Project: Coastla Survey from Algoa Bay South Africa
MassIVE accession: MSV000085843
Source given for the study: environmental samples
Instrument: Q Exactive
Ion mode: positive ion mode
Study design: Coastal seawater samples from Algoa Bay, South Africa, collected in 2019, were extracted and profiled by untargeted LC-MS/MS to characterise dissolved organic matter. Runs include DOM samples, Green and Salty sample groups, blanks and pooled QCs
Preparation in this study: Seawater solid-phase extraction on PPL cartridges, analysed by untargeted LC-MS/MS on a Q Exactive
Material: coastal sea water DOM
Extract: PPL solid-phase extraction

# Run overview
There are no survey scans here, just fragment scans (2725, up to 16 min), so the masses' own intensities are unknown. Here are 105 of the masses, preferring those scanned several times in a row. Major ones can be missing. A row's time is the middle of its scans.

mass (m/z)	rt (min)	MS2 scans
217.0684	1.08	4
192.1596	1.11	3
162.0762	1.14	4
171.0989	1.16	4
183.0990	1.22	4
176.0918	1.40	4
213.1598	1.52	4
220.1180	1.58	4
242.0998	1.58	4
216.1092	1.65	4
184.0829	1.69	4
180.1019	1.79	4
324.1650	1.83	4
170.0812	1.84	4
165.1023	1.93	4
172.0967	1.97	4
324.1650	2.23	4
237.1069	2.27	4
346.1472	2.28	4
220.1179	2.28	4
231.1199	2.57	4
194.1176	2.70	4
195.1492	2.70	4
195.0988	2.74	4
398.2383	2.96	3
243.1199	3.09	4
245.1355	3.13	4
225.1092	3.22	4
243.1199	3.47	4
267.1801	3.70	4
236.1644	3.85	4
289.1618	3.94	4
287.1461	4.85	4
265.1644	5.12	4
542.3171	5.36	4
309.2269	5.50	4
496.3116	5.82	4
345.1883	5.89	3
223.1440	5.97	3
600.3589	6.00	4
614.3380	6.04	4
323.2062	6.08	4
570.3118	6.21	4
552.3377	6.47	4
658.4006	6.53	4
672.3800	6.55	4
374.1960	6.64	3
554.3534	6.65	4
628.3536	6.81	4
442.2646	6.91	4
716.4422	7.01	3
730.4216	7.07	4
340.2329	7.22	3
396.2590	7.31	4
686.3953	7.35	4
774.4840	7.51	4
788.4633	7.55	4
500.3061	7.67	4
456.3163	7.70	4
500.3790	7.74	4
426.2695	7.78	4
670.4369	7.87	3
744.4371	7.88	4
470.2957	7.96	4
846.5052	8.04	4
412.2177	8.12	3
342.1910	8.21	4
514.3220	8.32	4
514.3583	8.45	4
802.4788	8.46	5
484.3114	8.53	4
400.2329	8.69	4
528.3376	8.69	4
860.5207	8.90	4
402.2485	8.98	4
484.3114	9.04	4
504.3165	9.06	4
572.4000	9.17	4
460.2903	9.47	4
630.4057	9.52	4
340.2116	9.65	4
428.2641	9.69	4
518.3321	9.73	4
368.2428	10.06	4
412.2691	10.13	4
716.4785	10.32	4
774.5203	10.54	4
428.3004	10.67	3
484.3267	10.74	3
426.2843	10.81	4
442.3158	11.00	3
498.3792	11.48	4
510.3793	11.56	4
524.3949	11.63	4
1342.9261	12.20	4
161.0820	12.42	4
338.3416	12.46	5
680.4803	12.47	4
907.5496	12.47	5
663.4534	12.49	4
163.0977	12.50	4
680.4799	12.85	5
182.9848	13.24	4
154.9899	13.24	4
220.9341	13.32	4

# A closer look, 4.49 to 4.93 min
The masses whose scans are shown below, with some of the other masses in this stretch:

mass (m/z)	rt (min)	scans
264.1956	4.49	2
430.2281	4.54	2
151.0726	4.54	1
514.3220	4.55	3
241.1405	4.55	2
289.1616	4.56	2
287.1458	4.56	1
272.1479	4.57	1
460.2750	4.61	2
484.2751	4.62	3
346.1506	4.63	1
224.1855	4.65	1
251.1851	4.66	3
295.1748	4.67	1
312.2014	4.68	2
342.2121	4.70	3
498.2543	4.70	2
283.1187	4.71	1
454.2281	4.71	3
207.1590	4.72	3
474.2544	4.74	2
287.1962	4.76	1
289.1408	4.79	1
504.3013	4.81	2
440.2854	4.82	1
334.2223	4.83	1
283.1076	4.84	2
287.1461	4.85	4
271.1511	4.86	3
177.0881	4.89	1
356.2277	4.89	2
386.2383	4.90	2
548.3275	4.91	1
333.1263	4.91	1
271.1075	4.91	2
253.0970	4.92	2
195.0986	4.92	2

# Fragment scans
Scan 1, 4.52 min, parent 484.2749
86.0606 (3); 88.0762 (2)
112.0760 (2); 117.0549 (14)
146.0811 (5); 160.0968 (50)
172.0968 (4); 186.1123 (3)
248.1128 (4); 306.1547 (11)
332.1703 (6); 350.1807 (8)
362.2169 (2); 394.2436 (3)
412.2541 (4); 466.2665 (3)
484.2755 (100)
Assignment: Composition C21H42NO11+; not identified further. Likely class: Carboxylic acids and derivatives.
Peak assignments: 484.2755 C21H42NO11+ (precursor); 412.2541 C18H38NO9+ (C3H4O2 lost); 394.2436 C18H36NO8+ (C3H6O3 lost); 362.2169 C17H32NO7+; 350.1807 C15H28NO8+; 306.1547 C13H24NO7+; 248.1128 C10H18NO6+; 186.1123 C9H16NO3+; 172.0968 C8H14NO3+; 160.0968 C7H14NO3+; 146.0811 C6H12NO3+; 117.0549 C5H9O3+; 112.0760 C6H10NO+; 88.0762 C4H10NO+; 86.0606 C4H8NO+

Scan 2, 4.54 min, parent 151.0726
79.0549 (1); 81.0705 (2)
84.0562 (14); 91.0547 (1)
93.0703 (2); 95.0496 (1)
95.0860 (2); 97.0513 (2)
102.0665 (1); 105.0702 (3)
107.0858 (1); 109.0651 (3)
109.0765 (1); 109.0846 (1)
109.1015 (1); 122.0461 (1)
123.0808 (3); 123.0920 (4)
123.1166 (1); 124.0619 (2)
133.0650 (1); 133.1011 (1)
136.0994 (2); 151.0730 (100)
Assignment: Ion formula probably C7H12NaO2+. Possibly formed in the source.
Peak assignments: 151.0730 C7H12NaO2+ (precursor); 109.0651 C7H9O+; 95.0496 C6H7O+; 93.0703 C7H9+; 91.0547 C7H7+; 81.0705 C6H9+ (CH3NaO2 lost); 79.0549 C6H7+

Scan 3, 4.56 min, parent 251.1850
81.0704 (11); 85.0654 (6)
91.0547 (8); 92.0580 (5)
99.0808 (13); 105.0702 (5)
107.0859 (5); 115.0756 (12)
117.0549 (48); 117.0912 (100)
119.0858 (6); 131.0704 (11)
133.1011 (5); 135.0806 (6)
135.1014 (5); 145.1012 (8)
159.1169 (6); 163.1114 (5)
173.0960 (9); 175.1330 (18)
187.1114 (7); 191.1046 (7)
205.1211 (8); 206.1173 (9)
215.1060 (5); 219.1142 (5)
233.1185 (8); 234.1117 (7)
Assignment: Candidate ion formulas, none certain: C12H27O5+ 0.76. The first would be C12H26O5 as [M+H]+. Assuming C12H27O5+: fragments: 175.1330 C9H19O3+, 163.1114 C11H15O+, 135.1014 C6H15O3+, 135.0806 C9H11O+, 133.1011 C10H13+, 131.0704 C6H11O3+, 119.0858 C9H11+, 117.0912 C6H13O2+, 117.0549 C5H9O3+, 115.0756 C6H11O2+, 107.0859 C8H11+, 105.0702 C8H9+, 99.0808 C6H11O+, 91.0547 C7H7+, 85.0654 C5H9O+, 81.0704 C6H9+.

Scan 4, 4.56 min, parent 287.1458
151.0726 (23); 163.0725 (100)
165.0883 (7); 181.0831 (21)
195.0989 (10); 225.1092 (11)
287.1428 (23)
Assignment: Ion formula probably C12H24NaO6+. This scan alone may not settle the call. Some main peaks are unassigned, so the spectrum may be mixed.

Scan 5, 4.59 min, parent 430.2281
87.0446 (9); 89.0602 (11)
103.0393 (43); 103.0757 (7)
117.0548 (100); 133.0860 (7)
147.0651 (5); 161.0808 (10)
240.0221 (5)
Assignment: Likely COC(=O)COCCOCCOCCOCCOCCOCCOCC(=O)O (C17H32O11, [M+NH4]+). Likely class: Carboxylic acids and derivatives.
Peak assignments: 161.0808 C7H13O4+; 147.0651 C6H11O4+; 133.0860 C6H13O3+; 117.0548 C5H9O3+; 103.0757 C5H11O2+; 103.0393 C4H7O3+; 89.0602 C4H9O2+; 87.0446 C4H7O2+
Structure candidates for C17H32O11 [M+NH4]+, most likely first: COC(=O)COCCOCCOCCOCCOCCOCCOCC(=O)O 0.74; none of these 0.26

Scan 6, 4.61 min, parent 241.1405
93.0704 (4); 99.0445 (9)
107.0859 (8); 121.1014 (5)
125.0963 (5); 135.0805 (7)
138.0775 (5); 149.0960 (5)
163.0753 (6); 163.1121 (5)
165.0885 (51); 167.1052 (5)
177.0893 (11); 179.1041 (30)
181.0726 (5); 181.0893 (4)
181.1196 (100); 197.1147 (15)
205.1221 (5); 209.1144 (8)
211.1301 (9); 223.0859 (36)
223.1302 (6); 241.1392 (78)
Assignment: Neutral losses: C2H4O2 to 181.1196. Low-mass fragments fit 138.0775 C5H8N5+.

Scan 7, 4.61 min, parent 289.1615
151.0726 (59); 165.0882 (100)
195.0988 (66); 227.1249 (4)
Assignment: Composition C10H21N6O4+; not identified further. Likely class: Organooxygen compounds.
Peak assignments: 227.1249 C8H15N6O2+ (C2H6O2 lost); 195.0988 C7H11N6O+

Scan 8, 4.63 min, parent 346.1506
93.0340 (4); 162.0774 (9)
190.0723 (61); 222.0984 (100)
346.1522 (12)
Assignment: Candidate ion formulas, none certain: C16H20N5O4+ 0.75; C16H28NO3S2+ 0.08. The first would be C16H19N5O4 as [M+H]+. Assuming C16H20N5O4+: fragment formulas: 222.0984 C9H12N5O2+, 190.0723 C8H8N5O+, 162.0774 C7H8N5+, 93.0340 C6H5O+.

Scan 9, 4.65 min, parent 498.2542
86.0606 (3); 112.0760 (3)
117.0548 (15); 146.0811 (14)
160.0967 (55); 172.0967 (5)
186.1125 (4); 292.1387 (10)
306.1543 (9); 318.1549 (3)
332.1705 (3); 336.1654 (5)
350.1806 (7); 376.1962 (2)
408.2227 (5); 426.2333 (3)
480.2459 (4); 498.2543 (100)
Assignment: Ion formula probably C21H40NO12+.
Peak assignments: 498.2543 C21H40NO12+ (precursor); 426.2333 C18H36NO10+ (C3H4O2 lost); 408.2227 C18H34NO9+ (C3H6O3 lost); 376.1962 C17H30NO8+; 350.1806 C15H28NO8+; 336.1654 C14H26NO8+; 332.1705 C15H26NO7+; 318.1549 C14H24NO7+; 306.1543 C13H24NO7+; 292.1387 C12H22NO7+; 186.1125 C9H16NO3+; 172.0967 C8H14NO3+; 160.0967 C7H14NO3+; 146.0811 C6H12NO3+; 117.0548 C5H9O3+; 112.0760 C6H10NO+; 86.0606 C4H8NO+

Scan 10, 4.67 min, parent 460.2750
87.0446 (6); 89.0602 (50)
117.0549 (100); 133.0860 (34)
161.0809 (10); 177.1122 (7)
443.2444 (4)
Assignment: Likely COC(=O)COCCOCCOCCOCCOCCOCCOCCOCCO (C19H38O11, [M+NH4]+).
Peak assignments: 177.1122 C8H17O4+; 161.0809 C7H13O4+; 133.0860 C6H13O3+; 117.0549 C5H9O3+; 89.0602 C4H9O2+; 87.0446 C4H7O2+
Structure candidates for C19H38O11 [M+NH4]+, most likely first: COC(=O)COCCOCCOCCOCCOCCOCCOCCOCCO 0.74; O=C(O)CCOCCOCCOCCOCCOCCOCCOCCOCCO 0.05; none of these 0.21

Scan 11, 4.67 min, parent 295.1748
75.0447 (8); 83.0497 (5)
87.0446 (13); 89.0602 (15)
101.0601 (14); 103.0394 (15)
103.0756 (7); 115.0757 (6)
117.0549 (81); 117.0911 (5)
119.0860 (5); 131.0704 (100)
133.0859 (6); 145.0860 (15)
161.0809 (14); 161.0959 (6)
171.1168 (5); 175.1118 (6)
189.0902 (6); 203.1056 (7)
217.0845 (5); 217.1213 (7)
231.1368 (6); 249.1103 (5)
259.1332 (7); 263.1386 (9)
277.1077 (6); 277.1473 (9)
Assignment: C13H27O7+; most likely C13H26O7 as [M+H]+. No structure assigned.
Peak assignments: 175.1118 C12H15O+; 161.0959 C11H13O+; 161.0809 C7H13O4+; 145.0860 C7H13O3+; 133.0859 C6H13O3+; 131.0704 C6H11O3+; 119.0860 C9H11+; 117.0911 C6H13O2+; 117.0549 C5H9O3+; 115.0757 C6H11O2+; 103.0756 C5H11O2+; 103.0394 C4H7O3+; 101.0601 C5H9O2+; 89.0602 C4H9O2+; 87.0446 C4H7O2+; 83.0497 C5H7O+; 75.0447 C3H7O2+

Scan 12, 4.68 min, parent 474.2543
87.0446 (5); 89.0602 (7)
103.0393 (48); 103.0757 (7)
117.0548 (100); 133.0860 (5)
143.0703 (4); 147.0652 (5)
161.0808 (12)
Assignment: Likely COC(=O)COCCOCCOCCOCCOCCOCCOCCOCC(=O)O (C19H36O12, [M+NH4]+). Likely class: Carboxylic acids and derivatives.
Peak assignments: 161.0808 C7H13O4+; 147.0652 C6H11O4+; 143.0703 C7H11O3+; 133.0860 C6H13O3+; 117.0548 C5H9O3+; 103.0757 C5H11O2+; 103.0393 C4H7O3+; 89.0602 C4H9O2+; 87.0446 C4H7O2+
Structure candidates for C19H36O12 [M+NH4]+, most likely first: COC(=O)COCCOCCOCCOCCOCCOCCOCCOCC(=O)O 0.72; none of these 0.28

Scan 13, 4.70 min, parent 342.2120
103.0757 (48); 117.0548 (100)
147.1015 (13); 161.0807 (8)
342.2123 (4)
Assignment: Tentatively COCCOCCOCCOCCOCCOCC(=O)OC (C14H28O8, [M+NH4]+).
Peak assignments: 342.2123 C14H32NO8+ (precursor); 161.0807 C7H13O4+; 147.1015 C7H15O3+; 117.0548 C5H9O3+; 103.0757 C5H11O2+
Structure candidates for C14H28O8 [M+NH4]+, most likely first: COCCOCCOCCOCCOCCOCC(=O)OC 0.62; none of these 0.38

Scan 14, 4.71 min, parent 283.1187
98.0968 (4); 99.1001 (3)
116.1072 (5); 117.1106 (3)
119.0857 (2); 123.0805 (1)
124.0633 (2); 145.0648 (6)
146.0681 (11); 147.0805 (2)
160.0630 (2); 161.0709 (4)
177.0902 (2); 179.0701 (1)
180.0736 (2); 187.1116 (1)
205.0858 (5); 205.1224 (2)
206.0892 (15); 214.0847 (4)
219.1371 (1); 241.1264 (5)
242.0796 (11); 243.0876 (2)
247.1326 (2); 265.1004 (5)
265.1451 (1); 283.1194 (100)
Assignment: Likely calcium adduct ion: CaC11H24O4Na+.

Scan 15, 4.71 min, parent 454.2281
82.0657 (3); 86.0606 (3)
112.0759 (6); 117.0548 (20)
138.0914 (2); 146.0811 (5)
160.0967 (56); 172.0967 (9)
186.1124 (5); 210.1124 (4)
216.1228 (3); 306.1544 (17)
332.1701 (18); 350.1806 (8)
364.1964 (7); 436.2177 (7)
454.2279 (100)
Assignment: Composition C19H36NO11+; not identified further. Likely class: Carboxylic acids and derivatives.
Peak assignments: 454.2279 C19H36NO11+ (precursor); 436.2177 C19H34NO10+ (H2O lost); 364.1964 C16H30NO8+ (C3H6O3 lost); 350.1806 C15H28NO8+; 332.1701 C15H26NO7+; 306.1544 C13H24NO7+; 216.1228 C10H18NO4+; 210.1124 C11H16NO3+; 186.1124 C9H16NO3+; 172.0967 C8H14NO3+; 160.0967 C7H14NO3+; 146.0811 C6H12NO3+; 138.0914 C8H12NO+; 117.0548 C5H9O3+; 112.0759 C6H10NO+; 86.0606 C4H8NO+; 82.0657 C5H8N+

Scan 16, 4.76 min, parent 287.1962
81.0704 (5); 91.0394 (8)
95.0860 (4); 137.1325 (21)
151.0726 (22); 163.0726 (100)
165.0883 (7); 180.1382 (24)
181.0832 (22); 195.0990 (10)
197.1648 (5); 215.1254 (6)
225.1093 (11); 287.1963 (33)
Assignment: Low-mass fragments fit 137.1325 C10H17+, 91.0394 C3H7O3+.

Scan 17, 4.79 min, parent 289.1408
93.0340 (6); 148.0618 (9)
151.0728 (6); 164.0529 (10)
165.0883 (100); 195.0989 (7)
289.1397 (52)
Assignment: Ion formula probably C15H22NaO4+. The call may need more than this one scan.
Peak assignments: 289.1397 C15H22NaO4+ (precursor); 195.0989 C9H16NaO3+ (C6H6O lost); 165.0883 C8H14NaO2+; 151.0728 C7H12NaO2+; 93.0340 C6H5O+

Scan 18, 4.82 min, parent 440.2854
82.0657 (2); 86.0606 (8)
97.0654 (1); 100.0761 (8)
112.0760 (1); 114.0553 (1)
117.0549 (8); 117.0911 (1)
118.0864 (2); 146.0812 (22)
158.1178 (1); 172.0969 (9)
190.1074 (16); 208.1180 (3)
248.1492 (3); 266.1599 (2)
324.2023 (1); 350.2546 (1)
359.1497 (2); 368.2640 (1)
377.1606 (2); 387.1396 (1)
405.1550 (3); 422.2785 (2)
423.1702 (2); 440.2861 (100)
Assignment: Candidate ion formulas, none certain: C20H42NO9+ 0.90. Assuming C20H42NO9+: assigned product ions: 368.2640 C17H38NO7+, 350.2546 C17H36NO6+, 324.2023 C14H30NO7+, 266.1599 C11H24NO6+, 248.1492 C11H22NO5+, 208.1180 C8H18NO5+, 190.1074 C8H16NO4+, 172.0969 C8H14NO3+, 158.1178 C8H16NO2+, 146.0812 C6H12NO3+, 118.0864 C5H12NO2+, 117.0911 C6H13O2+, 117.0549 C5H9O3+, 114.0553 C5H8NO2+, 112.0760 C6H10NO+, 100.0761 C5H10NO+, 97.0654 C6H9O+, 86.0606 C4H8NO+, 82.0657 C5H8N+.

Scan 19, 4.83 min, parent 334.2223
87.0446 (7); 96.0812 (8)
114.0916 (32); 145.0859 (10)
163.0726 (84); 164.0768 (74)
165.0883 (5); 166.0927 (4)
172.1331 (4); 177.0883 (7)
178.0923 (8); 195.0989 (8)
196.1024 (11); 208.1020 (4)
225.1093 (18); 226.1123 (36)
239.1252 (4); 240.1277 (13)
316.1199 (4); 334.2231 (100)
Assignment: Low-mass fragments fit 145.0859 C7H13O3+, 114.0916 C6H12NO+, 96.0812 C6H10N+, 87.0446 C4H7O2+.

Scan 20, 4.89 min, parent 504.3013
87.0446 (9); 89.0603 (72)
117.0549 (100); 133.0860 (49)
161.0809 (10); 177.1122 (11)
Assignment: Likely COC(=O)COCCOCCOCCOCCOCCOCCOCCOCCOCCO (C21H42O12, [M+NH4]+). Likely class: Carboxylic acids and derivatives.
Peak assignments: 177.1122 C8H17O4+; 161.0809 C7H13O4+; 133.0860 C6H13O3+; 117.0549 C5H9O3+; 89.0603 C4H9O2+; 87.0446 C4H7O2+
Structure candidates for C21H42O12 [M+NH4]+, most likely first: COC(=O)COCCOCCOCCOCCOCCOCCOCCOCCOCCO 0.77; none of these 0.23

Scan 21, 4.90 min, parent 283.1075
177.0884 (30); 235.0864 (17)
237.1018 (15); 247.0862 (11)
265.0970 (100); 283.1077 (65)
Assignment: C16H15N2O3+; most likely C16H14N2O3 as [M+H]+. No structure assigned.
Peak assignments: 283.1077 C16H15N2O3+ (precursor); 265.0970 C16H13N2O2+ (H2O lost); 247.0862 C16H11N2O+ (2 H2O lost); 237.1018 C15H13N2O+ (CH2O2 lost); 235.0864 C15H11N2O+ (CH4O2 lost)

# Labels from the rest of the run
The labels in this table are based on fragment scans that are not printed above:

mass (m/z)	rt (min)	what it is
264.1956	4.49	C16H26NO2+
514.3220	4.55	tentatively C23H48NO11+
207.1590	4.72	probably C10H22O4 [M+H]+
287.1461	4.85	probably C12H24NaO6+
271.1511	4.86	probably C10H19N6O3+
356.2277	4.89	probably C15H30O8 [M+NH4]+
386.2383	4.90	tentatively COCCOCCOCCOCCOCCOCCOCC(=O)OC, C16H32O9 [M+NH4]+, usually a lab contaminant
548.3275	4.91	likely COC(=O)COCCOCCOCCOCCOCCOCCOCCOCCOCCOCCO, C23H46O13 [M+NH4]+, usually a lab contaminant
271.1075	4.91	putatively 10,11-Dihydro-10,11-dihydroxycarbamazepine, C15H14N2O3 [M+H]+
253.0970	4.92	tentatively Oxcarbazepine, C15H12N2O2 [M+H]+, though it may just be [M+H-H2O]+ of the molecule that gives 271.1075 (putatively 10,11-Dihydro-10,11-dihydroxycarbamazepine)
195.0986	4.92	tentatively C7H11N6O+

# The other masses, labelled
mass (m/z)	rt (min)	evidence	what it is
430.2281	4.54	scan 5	likely COC(=O)COCCOCCOCCOCCOCCOCCOCC(=O)O, C17H32O11 [M+NH4]+, usually a lab contaminant
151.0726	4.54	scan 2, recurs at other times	tentatively C7H12NaO2+ (perhaps background, or a peak's tail)
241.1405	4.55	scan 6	unlabelled
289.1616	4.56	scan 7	C10H21N6O4+
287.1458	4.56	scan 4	tentatively C12H24NaO6+ (the spectrum may be mixed)
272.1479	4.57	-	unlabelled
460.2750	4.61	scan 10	likely COC(=O)COCCOCCOCCOCCOCCOCCOCCOCCO, C19H38O11 [M+NH4]+, usually a lab contaminant
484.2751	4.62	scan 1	C21H42NO11+
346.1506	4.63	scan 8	unlabelled
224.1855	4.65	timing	probably [M+NH4]+ of the molecule that gives 207.1590 (C10H22O4)
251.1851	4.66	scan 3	unlabelled
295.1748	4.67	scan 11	probably C13H26O7 [M+H]+
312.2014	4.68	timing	probably [M+NH4]+ of the molecule that gives 295.1748 (C13H26O7)
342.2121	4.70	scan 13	tentatively COCCOCCOCCOCCOCCOCC(=O)OC, C14H28O8 [M+NH4]+, usually a lab contaminant
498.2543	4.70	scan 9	tentatively C21H40NO12+
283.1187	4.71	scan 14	probably a calcium adduct ion
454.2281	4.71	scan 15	C19H36NO11+
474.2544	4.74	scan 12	likely COC(=O)COCCOCCOCCOCCOCCOCCOCCOCC(=O)O, C19H36O12 [M+NH4]+, usually a lab contaminant
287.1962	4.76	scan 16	unlabelled
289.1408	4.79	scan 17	tentatively C15H22NaO4+
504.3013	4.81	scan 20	likely COC(=O)COCCOCCOCCOCCOCCOCCOCCOCCOCCO, C21H42O12 [M+NH4]+, usually a lab contaminant
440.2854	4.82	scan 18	unlabelled
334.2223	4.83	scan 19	unlabelled
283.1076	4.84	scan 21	probably C16H14N2O3 [M+H]+
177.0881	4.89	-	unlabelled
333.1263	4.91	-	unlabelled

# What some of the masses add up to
- At 4.67 min, 2 masses probably come from one molecule, C13H26O7: 295.1748 [M+H]+ and 312.2014 [M+NH4]+.
- At 4.72 min, 2 masses probably come from one molecule, C10H22O4: 207.1590 [M+H]+ and 224.1855 [M+NH4]+.